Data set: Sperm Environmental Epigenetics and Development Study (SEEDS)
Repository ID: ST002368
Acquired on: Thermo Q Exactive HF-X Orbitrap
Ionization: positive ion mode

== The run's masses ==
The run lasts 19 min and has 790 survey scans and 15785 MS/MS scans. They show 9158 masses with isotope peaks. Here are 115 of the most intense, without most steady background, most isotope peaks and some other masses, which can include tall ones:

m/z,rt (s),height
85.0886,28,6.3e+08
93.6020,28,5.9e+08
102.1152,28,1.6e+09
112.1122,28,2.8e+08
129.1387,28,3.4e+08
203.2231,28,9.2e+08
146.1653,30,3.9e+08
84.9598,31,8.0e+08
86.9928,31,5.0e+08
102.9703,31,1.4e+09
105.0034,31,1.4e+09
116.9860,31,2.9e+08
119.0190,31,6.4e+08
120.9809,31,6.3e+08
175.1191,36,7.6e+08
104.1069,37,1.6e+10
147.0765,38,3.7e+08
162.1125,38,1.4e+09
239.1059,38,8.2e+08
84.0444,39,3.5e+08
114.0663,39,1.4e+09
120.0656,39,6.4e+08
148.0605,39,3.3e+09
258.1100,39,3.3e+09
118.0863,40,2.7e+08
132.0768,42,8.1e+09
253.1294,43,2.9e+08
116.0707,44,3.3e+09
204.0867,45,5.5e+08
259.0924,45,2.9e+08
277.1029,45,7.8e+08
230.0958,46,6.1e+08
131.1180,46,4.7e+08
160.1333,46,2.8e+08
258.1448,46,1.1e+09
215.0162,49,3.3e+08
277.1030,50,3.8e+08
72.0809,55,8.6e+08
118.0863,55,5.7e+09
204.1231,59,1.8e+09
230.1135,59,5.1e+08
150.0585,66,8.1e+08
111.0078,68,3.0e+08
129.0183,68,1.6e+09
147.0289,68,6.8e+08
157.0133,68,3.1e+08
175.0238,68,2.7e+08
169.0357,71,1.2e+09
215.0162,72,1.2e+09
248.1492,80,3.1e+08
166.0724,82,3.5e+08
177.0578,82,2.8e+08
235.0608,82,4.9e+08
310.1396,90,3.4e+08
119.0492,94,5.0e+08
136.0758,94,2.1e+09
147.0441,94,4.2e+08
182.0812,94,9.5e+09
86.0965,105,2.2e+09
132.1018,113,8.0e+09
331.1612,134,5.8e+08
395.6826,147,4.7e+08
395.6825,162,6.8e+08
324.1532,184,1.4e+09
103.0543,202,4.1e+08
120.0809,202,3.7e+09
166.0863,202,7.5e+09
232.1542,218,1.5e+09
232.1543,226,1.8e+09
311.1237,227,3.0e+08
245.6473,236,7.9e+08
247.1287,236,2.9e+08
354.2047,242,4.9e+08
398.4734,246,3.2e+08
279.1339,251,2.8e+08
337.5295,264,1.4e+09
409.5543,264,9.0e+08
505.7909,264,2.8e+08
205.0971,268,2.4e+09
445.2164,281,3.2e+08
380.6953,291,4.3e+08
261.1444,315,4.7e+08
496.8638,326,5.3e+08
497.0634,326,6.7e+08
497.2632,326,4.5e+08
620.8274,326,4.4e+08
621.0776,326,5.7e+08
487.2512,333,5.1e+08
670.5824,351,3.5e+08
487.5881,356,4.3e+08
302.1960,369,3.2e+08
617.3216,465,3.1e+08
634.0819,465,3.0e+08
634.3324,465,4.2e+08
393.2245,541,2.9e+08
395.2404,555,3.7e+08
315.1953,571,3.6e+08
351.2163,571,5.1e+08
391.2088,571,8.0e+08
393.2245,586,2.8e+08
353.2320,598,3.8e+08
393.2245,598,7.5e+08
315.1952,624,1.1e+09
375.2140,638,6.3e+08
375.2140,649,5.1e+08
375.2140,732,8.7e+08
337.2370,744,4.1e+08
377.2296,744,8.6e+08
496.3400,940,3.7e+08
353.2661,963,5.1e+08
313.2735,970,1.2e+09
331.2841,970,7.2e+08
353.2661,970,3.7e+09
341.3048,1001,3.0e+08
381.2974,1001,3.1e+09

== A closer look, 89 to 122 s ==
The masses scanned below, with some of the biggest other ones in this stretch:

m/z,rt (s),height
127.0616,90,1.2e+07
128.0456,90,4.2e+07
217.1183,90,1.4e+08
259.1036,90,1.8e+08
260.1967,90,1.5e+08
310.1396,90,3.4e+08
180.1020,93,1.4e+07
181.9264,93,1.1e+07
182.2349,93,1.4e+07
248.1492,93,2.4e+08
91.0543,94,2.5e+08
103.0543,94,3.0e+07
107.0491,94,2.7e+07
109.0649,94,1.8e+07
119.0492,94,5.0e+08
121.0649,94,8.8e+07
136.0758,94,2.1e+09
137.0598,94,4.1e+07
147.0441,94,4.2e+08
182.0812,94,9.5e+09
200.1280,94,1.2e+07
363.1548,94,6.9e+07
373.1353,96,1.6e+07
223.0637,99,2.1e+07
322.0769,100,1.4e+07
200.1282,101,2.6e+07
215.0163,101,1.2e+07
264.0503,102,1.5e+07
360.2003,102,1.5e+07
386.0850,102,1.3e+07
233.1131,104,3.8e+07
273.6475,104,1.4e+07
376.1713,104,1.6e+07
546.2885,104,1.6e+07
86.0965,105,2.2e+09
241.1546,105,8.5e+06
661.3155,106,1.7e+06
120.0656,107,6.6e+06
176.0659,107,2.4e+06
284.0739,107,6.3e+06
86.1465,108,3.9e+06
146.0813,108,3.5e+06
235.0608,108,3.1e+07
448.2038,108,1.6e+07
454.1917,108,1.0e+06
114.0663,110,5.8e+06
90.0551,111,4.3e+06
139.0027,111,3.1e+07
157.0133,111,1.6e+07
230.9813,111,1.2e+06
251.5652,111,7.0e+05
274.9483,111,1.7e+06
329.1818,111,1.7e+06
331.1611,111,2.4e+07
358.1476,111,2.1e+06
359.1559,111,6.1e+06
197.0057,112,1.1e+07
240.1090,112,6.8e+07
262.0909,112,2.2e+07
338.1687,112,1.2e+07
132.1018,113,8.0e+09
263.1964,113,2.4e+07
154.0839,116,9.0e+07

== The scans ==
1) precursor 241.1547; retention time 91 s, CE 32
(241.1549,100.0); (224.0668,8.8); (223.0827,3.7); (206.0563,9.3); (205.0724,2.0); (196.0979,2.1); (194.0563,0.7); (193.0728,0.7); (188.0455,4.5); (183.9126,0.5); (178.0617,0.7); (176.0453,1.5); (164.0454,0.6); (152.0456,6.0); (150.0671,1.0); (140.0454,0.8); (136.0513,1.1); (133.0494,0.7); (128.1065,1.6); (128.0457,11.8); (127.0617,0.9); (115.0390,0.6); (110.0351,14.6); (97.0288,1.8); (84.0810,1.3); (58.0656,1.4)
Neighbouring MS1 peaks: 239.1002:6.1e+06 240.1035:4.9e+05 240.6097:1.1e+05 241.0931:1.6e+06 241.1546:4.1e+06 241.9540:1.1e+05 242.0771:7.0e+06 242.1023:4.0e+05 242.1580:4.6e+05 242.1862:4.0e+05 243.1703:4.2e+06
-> Ion formula probably C12H21N2O3+. This scan alone may not settle the call.

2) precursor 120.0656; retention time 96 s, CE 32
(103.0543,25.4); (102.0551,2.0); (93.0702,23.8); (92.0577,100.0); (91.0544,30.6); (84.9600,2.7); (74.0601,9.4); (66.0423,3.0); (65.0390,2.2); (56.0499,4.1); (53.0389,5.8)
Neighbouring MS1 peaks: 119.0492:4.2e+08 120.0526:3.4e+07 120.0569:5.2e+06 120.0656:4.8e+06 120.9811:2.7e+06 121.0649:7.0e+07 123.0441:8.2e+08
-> Composition C4H10NO3+; not identified further. This scan alone may not settle the call. Much of the strong signal is not assigned to this ion. The spectrum may be mixed.

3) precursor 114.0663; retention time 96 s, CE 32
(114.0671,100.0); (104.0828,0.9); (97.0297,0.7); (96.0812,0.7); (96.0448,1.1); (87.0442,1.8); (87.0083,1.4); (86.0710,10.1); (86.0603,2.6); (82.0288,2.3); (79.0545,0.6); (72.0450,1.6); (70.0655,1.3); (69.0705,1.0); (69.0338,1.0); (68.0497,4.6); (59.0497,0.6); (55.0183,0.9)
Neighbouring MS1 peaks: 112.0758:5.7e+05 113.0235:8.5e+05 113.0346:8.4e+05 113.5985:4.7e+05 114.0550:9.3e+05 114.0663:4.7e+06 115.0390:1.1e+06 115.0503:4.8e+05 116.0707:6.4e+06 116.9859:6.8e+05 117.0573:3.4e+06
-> [M+H]+ of C4H7N3O; probably Creatinine, CN1CC(=O)NC1=N or a near isomer.

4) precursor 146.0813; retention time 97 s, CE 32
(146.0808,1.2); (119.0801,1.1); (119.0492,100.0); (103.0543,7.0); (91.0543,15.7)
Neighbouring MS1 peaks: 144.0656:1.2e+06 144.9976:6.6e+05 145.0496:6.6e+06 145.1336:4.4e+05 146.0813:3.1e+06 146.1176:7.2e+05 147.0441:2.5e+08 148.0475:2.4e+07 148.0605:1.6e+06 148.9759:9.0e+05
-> Composition C6H12NO3+; not identified further. This scan alone may not settle the call. Much of the strong signal is not assigned to this ion.

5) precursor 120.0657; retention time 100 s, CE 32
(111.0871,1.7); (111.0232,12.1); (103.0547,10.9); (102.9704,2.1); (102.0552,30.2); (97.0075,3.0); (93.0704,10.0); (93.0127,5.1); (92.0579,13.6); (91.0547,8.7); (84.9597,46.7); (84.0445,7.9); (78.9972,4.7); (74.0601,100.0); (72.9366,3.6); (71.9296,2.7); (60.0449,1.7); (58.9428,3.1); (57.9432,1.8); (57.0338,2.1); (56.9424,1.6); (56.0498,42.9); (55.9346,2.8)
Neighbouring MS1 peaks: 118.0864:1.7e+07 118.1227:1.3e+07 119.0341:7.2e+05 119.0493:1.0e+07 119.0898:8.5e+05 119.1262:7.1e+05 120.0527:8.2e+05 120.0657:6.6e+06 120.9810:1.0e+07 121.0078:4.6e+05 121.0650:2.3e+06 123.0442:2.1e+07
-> [M+H]+ of C4H9NO3; best candidate, uncertain: threonine, CC(O)C(N)C(=O)O. Likely class: Carboxylic acids and derivatives.
Ranked candidates for C4H9NO3 [M+H]+: 0.58 threonine, CC(O)C(N)C(=O)O | 0.04 N-(1,2-dihydroxypropyl)formamide, CC(O)C(O)NC=O | 0.03 Homoserine, NC(CCO)C(=O)O | 0.03 N-(1,1-dihydroxypropan-2-yl)formamide, CC(NC=O)C(O)O | 0.03 1-amino-1,3-dihydroxybutan-2-one, CC(O)C(=O)C(N)O | 0.29 something else
Peak assignments: 56.0498 = C3H6N+ (CH2O2 + H2O lost) | 74.0601 = C3H8NO+ (CH2O2 lost) | 84.0445 = C4H6NO+ (2 H2O lost) | 102.0552 = C4H8NO2+ (H2O lost)

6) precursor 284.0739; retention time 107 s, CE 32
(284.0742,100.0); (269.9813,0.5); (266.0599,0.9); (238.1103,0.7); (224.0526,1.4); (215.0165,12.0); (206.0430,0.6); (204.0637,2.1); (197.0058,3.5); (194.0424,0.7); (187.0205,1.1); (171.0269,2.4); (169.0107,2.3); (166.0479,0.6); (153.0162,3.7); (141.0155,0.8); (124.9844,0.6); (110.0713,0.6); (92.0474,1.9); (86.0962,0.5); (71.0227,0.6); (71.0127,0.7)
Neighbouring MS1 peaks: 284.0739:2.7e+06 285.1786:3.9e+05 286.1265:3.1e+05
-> C10H15NNaO7+; most likely C10H15NO7 as [M+Na]+. No structure assigned.
Peak assignments: 71.0127 = C3H3O2+ | 86.0962 = C5H12N+ | 92.0474 = C4H7NNa+ | 124.9844 = C3H2NaO4+ | 141.0155 = C4H6NaO4+ | 153.0162 = C5H6NaO4+ | 166.0479 = C6H9NNaO3+ | 169.0107 = C5H6NaO5+ | 171.0269 = C5H8NaO5+ | 187.0205 = C5H8NaO6+ (C5H7NO lost) | 194.0424 = C7H9NNaO4+ (C3H6O3 lost) | 197.0058 = C6H6NaO6+ (C4H9NO lost) | 204.0637 = C9H11NNaO3+ (CH4O4 lost) | 206.0430 = C8H9NNaO4+ (C2H6O3 lost) | 215.0165 = C6H8NaO7+ (C4H7N lost) | 224.0526 = C8H11NNaO5+ (C2H4O2 lost) | 284.0742 = C10H15NNaO7+ (precursor)

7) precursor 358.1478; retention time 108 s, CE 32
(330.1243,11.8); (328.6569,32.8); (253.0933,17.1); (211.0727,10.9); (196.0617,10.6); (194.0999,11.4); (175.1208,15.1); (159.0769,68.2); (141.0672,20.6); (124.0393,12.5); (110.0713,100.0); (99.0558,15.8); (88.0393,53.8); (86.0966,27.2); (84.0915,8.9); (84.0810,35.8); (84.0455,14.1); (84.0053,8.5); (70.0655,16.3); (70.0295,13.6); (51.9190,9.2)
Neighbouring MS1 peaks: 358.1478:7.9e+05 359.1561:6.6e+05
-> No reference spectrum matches. No confident formula. Small ions: 159.0769 C6H11N2O3+, 124.0393 C6H6NO2+, 110.0713 C5H8N3+, 99.0558 C4H7N2O+, 88.0393 C3H6NO2+, 86.0966 C5H12N+, 84.0810 C5H10N+, 70.0655 C4H8N+. Commonly read as 110.0713 (histidine immonium), 86.0966 (leucine or isoleucine immonium), 84.0810 (lysine or pipecolate immonium), though other structures fit.

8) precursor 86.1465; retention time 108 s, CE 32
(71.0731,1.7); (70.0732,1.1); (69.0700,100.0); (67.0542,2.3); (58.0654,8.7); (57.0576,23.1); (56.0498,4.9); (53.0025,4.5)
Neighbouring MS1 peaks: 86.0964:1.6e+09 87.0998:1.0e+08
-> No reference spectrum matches. No confident formula. The spectrum may be mixed.

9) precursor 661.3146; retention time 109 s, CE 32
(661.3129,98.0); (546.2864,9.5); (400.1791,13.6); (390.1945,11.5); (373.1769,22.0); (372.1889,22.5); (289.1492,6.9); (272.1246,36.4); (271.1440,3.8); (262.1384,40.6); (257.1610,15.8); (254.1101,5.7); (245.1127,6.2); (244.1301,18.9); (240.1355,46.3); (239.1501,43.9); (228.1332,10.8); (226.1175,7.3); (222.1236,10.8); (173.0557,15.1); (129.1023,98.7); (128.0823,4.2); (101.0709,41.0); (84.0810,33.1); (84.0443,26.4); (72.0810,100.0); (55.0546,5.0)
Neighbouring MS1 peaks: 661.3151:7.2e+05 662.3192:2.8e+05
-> C26H45N8O12+; most likely C26H44N8O12 as [M+H]+. No structure assigned. Likely class: Carboxylic acids and derivatives.
Ranked candidates for C26H44N8O12 [M+H]+: 0.11 CC(C)C(NC(=O)CNC(=O)C(N)CC(=O)O)C(=O)NC(CCC(N)=O)C(=O)NC(CCCCN)C(=O)NC(CC(=O)O)C(=O)O (in silico) | 0.89 something else
Peak assignments: 55.0546 = C4H7+ | 72.0810 = C4H10N+ | 84.0443 = C4H6NO+ | 84.0810 = C5H10N+ | 101.0709 = C4H9N2O+ | 128.0823 = C5H10N3O+ | 129.1023 = C6H13N2O+ | 173.0557 = C6H9N2O4+ | 222.1236 = C11H16N3O2+ | 228.1332 = C8H16N6O2+• | 239.1501 = C11H19N4O2+ | 245.1127 = C10H17N2O5+ | 254.1101 = C6H16N5O6+ | 257.1610 = C11H21N4O3+ | 372.1889 = C15H26N5O6+ | 373.1769 = C20H25N2O5+ | 390.1945 = C10H28N7O9+ | 400.1791 = C11H26N7O9+ | 661.3129 = C26H45N8O12+ (precursor)

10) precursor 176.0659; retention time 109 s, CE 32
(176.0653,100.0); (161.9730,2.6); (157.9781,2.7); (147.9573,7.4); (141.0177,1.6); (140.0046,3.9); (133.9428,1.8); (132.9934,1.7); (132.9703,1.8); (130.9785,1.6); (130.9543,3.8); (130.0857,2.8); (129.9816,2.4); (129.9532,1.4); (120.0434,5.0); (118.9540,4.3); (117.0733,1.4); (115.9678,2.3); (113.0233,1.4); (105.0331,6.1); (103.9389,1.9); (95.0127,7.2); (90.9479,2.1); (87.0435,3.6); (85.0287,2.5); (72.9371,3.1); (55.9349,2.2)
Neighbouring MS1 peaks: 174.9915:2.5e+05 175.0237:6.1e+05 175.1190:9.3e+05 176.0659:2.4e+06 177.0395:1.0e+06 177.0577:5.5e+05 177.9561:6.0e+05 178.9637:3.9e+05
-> Likely inorganic or metal-containing ion. This scan alone may not settle the call.

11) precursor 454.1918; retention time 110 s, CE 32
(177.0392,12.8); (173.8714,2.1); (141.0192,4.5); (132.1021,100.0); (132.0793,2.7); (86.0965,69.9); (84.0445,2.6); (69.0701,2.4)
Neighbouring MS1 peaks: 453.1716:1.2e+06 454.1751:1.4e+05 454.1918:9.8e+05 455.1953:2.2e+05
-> Ion formula probably C18H32NO12+.
Peak assignments: 86.0965 = C5H12N+ | 132.1021 = C6H14NO2+ | 141.0192 = C6H5O4+ | 177.0392 = C6H9O6+

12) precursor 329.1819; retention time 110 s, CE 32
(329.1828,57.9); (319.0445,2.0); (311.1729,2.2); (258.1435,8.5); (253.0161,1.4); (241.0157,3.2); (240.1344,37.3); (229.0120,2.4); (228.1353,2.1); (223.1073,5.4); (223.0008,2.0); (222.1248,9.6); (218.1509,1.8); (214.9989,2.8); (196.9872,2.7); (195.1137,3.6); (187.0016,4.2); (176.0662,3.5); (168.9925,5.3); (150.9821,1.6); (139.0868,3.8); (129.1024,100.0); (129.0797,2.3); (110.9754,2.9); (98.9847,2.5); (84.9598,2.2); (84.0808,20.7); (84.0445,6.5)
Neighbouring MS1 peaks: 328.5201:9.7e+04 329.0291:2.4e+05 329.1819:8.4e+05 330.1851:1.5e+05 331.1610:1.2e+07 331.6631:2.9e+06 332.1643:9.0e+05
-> Composition C14H25N4O5+; not identified further.
Peak assignments: 84.0445 = C4H6NO+ | 84.0808 = C5H10N+ | 129.1024 = C6H13N2O+ | 223.1073 = C11H15N2O3+ | 240.1344 = C11H18N3O3+ (C3H7NO2 lost) | 329.1828 = C14H25N4O5+ (precursor)

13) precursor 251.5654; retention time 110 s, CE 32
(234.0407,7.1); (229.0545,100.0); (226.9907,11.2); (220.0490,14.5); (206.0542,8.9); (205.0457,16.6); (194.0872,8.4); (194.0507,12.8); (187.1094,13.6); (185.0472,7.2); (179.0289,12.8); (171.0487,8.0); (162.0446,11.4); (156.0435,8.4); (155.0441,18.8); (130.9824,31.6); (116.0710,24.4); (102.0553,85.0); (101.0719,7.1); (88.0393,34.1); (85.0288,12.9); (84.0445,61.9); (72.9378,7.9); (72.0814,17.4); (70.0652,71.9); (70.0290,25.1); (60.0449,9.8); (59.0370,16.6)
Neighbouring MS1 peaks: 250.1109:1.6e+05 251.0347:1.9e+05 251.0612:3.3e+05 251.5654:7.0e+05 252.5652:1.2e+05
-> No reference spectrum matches. No confident formula.

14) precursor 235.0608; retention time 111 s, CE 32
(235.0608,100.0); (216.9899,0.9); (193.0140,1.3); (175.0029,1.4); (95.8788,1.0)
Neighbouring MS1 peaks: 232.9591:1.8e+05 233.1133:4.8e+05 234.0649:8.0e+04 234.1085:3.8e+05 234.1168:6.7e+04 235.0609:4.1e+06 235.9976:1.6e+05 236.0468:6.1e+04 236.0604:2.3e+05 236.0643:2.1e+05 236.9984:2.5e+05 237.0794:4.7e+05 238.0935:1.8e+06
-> Likely iron adduct ion: FeC6H17N3O3+. This scan alone may not settle the call.

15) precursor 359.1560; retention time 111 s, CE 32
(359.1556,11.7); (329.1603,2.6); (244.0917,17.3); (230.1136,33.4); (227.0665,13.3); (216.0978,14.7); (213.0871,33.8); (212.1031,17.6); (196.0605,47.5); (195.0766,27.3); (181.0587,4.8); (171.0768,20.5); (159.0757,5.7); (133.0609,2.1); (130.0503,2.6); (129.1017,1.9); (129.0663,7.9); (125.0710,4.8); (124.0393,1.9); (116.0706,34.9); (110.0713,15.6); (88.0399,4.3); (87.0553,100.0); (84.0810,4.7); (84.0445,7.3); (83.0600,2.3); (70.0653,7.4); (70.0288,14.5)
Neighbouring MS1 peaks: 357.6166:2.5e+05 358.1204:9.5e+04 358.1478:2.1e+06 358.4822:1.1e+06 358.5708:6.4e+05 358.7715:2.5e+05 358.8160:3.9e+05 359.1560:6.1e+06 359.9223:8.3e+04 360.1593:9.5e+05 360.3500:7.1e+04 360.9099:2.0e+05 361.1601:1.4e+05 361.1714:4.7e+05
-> C14H23N4O7+; most likely C14H22N4O7 as [M+H]+. No structure assigned.
Ranked candidates for C14H22N4O7 [M+H]+: 0.07 Glu-Asn-Pro, NC(=O)CC(NC(=O)C(N)CCC(=O)O)C(=O)N1CCCC1C(=O)O | 0.06 NC(=O)CC(NC(=O)CCC(N)C(=O)O)C(=O)N1CCCC1C(=O)O (in silico) | 0.87 something else
Peak assignments: 70.0288 = C3H4NO+ | 70.0653 = C4H8N+ | 84.0445 = C4H6NO+ | 84.0810 = C5H10N+ | 87.0553 = C3H7N2O+ | 88.0399 = C3H6NO2+ | 110.0713 = C5H8N3+ | 116.0706 = C5H10NO2+ | 125.0710 = C6H9N2O+ | 129.0663 = C5H9N2O2+ | 159.0757 = C6H11N2O3+ | 171.0768 = C7H11N2O3+ | 195.0766 = C9H11N2O3+ | 196.0605 = C9H10NO4+ | 212.1031 = C9H14N3O3+ | 213.0871 = C9H13N2O4+ | 216.0978 = C8H14N3O4+ | 227.0665 = C9H11N2O5+ | 230.1136 = C9H16N3O4+ | 359.1556 = C14H23N4O7+ (precursor)

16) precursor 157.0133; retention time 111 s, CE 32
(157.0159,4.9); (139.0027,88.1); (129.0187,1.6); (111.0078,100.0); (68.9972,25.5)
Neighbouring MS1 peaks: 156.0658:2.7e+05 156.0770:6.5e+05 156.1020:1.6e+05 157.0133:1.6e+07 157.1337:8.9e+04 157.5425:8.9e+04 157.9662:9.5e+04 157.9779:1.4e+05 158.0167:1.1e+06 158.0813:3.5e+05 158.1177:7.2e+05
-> C6H5O5+; most likely C6H4O5 as [M+H]+. No structure assigned.
Ranked candidates: 0.10 2-hydroxy-6-oxopyran-4-carboxylic acid, O=C(O)c1cc(O)oc(=O)c1 as [M+H]+ | 0.08 Citric acid, O=C(O)CC(O)(CC(=O)O)C(=O)O as [M+H-2H2O]+ | 0.07 4-hydroxy-6-oxopyran-3-carboxylic acid, O=C(O)c1coc(=O)cc1O as [M+H]+ | 0.75 something else
Peak assignments: 68.9972 = C3HO2+ (C3H4O3 lost) | 111.0078 = C5H3O3+ (CH2O2 lost)

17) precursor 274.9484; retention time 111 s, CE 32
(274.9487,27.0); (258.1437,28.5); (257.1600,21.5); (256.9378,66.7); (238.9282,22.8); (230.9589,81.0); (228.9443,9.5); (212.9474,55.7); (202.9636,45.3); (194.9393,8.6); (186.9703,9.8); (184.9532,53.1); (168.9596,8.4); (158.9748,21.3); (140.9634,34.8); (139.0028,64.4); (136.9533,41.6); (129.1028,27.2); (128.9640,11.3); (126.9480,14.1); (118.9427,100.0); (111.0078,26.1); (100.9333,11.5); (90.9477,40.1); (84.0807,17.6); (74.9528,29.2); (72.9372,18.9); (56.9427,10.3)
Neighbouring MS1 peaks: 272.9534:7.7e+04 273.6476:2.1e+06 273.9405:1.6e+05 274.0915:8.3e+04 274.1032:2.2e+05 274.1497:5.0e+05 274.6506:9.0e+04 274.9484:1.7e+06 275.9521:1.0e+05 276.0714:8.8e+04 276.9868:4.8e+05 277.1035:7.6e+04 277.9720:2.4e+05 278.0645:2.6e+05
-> Likely inorganic or metal-containing ion.

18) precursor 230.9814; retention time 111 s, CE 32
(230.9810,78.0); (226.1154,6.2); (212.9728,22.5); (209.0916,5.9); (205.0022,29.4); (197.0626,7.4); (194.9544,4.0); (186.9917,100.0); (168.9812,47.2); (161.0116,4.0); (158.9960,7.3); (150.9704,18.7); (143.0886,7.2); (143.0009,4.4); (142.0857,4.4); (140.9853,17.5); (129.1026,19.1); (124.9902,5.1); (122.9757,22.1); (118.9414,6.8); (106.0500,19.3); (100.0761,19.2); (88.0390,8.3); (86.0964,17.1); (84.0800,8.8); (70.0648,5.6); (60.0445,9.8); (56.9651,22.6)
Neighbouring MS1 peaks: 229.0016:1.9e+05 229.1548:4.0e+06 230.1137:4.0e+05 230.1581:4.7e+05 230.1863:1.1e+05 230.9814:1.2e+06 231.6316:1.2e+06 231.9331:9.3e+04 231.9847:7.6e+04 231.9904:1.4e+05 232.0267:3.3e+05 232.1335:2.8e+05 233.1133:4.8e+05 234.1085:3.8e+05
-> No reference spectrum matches. No confident formula. Precursor loses CO2 to 186.9917.

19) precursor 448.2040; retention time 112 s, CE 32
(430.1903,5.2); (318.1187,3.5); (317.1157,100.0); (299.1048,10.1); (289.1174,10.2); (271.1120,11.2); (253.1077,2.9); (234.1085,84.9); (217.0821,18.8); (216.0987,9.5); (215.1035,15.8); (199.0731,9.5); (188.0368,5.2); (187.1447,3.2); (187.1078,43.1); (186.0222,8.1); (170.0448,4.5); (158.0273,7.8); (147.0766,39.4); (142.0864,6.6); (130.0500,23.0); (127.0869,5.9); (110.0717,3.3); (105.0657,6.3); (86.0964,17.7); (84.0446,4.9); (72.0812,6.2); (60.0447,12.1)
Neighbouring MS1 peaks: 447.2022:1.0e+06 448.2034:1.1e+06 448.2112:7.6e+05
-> C17H30N5O9+; most likely C17H29N5O9 as [M+H]+. No structure assigned. Likely class: Polypeptides.
Ranked candidates for C17H29N5O9 [M+H]+: 0.21 CC(C)C(NC(=O)C(N)CC(=O)O)C(=O)NC(CO)C(=O)NC(CCC(N)=O)C(=O)O (in silico) | 0.79 something else
Peak assignments: 60.0447 = C2H6NO+ | 72.0812 = C4H10N+ | 84.0446 = C4H6NO+ | 86.0964 = C5H12N+ | 105.0657 = C3H9N2O2+ | 127.0869 = C6H11N2O+ | 130.0500 = C5H8NO3+ | 142.0864 = C7H12NO2+ | 147.0766 = C5H11N2O3+ | 170.0448 = C7H8NO4+ | 187.1078 = C8H15N2O3+ | 215.1035 = C9H15N2O4+ | 216.0987 = C8H14N3O4+ | 217.0821 = C8H13N2O5+ | 234.1085 = C8H16N3O5+

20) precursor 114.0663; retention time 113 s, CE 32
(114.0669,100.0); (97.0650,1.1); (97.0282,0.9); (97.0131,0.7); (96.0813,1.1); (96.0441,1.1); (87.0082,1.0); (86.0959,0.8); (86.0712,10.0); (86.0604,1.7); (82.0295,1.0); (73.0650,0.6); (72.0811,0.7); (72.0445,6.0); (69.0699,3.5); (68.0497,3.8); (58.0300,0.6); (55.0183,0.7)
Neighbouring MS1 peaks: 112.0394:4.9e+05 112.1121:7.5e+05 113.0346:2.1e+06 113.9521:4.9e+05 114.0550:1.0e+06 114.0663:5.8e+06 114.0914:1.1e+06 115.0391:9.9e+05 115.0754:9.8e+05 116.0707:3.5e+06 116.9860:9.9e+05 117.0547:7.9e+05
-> [M+H]+ of C4H7N3O; probably Creatinine, CN1CC(=O)NC1=N or a near isomer.
Ranked candidates for C4H7N3O [M+H]+: 0.42 Creatinine, CN1CC(=O)NC1=N | 0.58 something else
Peak assignments: 55.0183 = C3H3O+ (CH5N3 lost) | 72.0445 = C3H6NO+ (CH2N2 lost) | 86.0712 = C3H8N3+ (CO lost) | 114.0669 = C4H8N3O+ (precursor)

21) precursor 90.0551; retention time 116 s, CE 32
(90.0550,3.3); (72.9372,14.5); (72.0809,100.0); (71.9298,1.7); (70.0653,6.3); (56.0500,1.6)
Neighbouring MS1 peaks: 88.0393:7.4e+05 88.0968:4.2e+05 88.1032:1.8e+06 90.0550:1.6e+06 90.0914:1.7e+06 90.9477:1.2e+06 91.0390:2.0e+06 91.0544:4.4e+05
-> Composition C3H8NO2+; not identified further. Much of the strong signal is not assigned to this ion. The spectrum may be mixed.

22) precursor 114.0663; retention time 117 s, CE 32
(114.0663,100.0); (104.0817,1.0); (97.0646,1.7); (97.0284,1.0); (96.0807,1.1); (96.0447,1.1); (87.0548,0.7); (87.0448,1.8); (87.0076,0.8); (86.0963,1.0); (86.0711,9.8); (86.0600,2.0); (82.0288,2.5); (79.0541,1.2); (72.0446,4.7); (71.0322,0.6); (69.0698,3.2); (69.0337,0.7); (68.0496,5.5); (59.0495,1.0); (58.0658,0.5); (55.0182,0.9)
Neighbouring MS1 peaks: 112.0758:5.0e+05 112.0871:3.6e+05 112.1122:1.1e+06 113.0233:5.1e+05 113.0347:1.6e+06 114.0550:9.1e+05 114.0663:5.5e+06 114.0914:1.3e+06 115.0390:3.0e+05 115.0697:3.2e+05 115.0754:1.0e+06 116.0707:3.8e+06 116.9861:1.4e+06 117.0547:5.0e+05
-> Composition C4H8N3O+; not identified further. This scan alone may not settle the call.

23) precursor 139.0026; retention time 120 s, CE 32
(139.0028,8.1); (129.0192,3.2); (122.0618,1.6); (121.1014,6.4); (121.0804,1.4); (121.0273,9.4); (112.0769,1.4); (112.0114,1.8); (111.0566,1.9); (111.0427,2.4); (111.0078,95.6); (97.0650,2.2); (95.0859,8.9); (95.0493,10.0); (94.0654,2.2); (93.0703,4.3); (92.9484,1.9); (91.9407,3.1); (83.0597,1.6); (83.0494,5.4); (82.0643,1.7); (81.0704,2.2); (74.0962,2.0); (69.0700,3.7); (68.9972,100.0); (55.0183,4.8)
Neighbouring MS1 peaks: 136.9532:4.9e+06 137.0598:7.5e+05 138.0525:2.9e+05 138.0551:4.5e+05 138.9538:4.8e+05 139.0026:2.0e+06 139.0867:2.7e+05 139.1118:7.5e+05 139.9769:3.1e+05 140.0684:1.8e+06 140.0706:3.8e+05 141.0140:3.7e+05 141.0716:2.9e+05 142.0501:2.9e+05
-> Elutes with scan 16, and together they fit one molecule, C6H4O5, as [M+H]+ there and [M+H-H2O]+ here. That would make the ion C6H3O4+.
Ranked candidates: 0.04 3-hydroxy-7-oxabicyclo[4.1.0]hepta-1(6),3-diene-2,5-dione, O=c1cc(O)c(=O)c2oc1=2 as [M+H]+ | 0.03 cyclohex-5-ene-1,2,3,4-tetrone, O=c1ccc(=O)c(=O)c1=O as [M+H]+ | 0.03 2,5-Furandicarboxylic acid, O=C(O)c1ccc(C(=O)O)o1 as [M+H-H2O]+ | 0.90 something else
Peak assignments: 55.0183 = C3H3O+ (C3O3 lost) | 68.9972 = C3HO2+ (C3H2O2 lost) | 111.0078 = C5H3O3+ (CO lost) | 139.0028 = C6H3O4+ (precursor)

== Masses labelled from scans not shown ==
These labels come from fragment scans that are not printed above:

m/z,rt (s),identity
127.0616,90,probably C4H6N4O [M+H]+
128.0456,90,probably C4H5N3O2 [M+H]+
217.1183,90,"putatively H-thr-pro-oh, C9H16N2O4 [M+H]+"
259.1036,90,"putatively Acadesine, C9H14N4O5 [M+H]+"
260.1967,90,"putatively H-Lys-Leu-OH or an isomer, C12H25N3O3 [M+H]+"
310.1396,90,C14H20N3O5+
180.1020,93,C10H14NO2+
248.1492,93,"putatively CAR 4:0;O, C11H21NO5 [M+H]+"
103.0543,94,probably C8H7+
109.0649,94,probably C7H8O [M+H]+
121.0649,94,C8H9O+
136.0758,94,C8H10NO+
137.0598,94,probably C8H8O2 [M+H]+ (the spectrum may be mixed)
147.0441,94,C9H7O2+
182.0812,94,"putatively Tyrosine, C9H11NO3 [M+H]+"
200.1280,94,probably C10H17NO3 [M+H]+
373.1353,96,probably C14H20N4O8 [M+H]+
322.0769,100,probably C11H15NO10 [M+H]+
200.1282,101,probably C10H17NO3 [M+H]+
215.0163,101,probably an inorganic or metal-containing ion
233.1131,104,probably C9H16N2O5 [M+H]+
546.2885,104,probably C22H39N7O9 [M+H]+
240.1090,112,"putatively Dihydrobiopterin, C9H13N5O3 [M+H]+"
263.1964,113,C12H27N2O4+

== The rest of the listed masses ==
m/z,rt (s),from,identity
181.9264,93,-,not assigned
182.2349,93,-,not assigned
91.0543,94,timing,probably [M+H-H2O]+ of the molecule that gives 109.0649 (C7H8O)
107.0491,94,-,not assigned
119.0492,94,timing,probably [M+H-H2O]+ of the molecule that gives 137.0598 (C8H8O2)
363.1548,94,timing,probably [2M+H]+ of the molecule that gives 182.0812 (putatively Tyrosine)
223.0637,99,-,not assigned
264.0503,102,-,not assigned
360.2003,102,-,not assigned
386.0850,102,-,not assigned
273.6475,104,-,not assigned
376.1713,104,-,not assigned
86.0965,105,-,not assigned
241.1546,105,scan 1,tentatively C12H21N2O3+
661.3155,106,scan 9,probably C26H44N8O12 [M+H]+
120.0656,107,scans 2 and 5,"tentatively threonine, C4H9NO3 [M+H]+"
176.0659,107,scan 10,probably an inorganic or metal-containing ion
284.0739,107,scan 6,probably C10H15NO7 [M+Na]+
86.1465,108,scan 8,not assigned
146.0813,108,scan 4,probably C6H12NO3+ (the spectrum may be mixed)
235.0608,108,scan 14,probably an iron adduct ion
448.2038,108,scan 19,probably C17H29N5O9 [M+H]+
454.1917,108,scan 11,tentatively C18H32NO12+
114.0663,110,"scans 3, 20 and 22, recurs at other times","likely Creatinine or an isomer, C4H7N3O [M+H]+ (perhaps background, or a peak's tail)"
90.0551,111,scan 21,probably C3H8NO2+ (the spectrum may be mixed)
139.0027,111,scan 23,tentatively C6H3O4+
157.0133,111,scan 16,probably C6H4O5 [M+H]+
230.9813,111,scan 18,not assigned
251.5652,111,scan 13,not assigned
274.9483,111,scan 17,probably an inorganic or metal-containing ion
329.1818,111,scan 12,C14H25N4O5+
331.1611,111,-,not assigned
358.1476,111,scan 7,not assigned
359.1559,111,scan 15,probably C14H22N4O7 [M+H]+
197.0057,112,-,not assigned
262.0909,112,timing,probably [M+Na]+ of the molecule that gives 240.1090 (putatively Dihydrobiopterin)
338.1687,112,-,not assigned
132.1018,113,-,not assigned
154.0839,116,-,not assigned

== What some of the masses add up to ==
- At 94 s, 2 masses probably come from one molecule, putatively Tyrosine (C9H11NO3): 182.0812 [M+H]+ and 363.1548 [2M+H]+.
- At 94 s, 2 masses probably come from one molecule, C8H8O2: 137.0598 [M+H]+ and 119.0492 [M+H-H2O]+.
- At 94 s, 2 masses probably come from one molecule, C7H8O: 109.0649 [M+H]+ and 91.0543 [M+H-H2O]+.
- At 112 s, 2 masses probably come from one molecule, putatively Dihydrobiopterin (C9H13N5O3): 240.1090 [M+H]+ and 262.0909 [M+Na]+.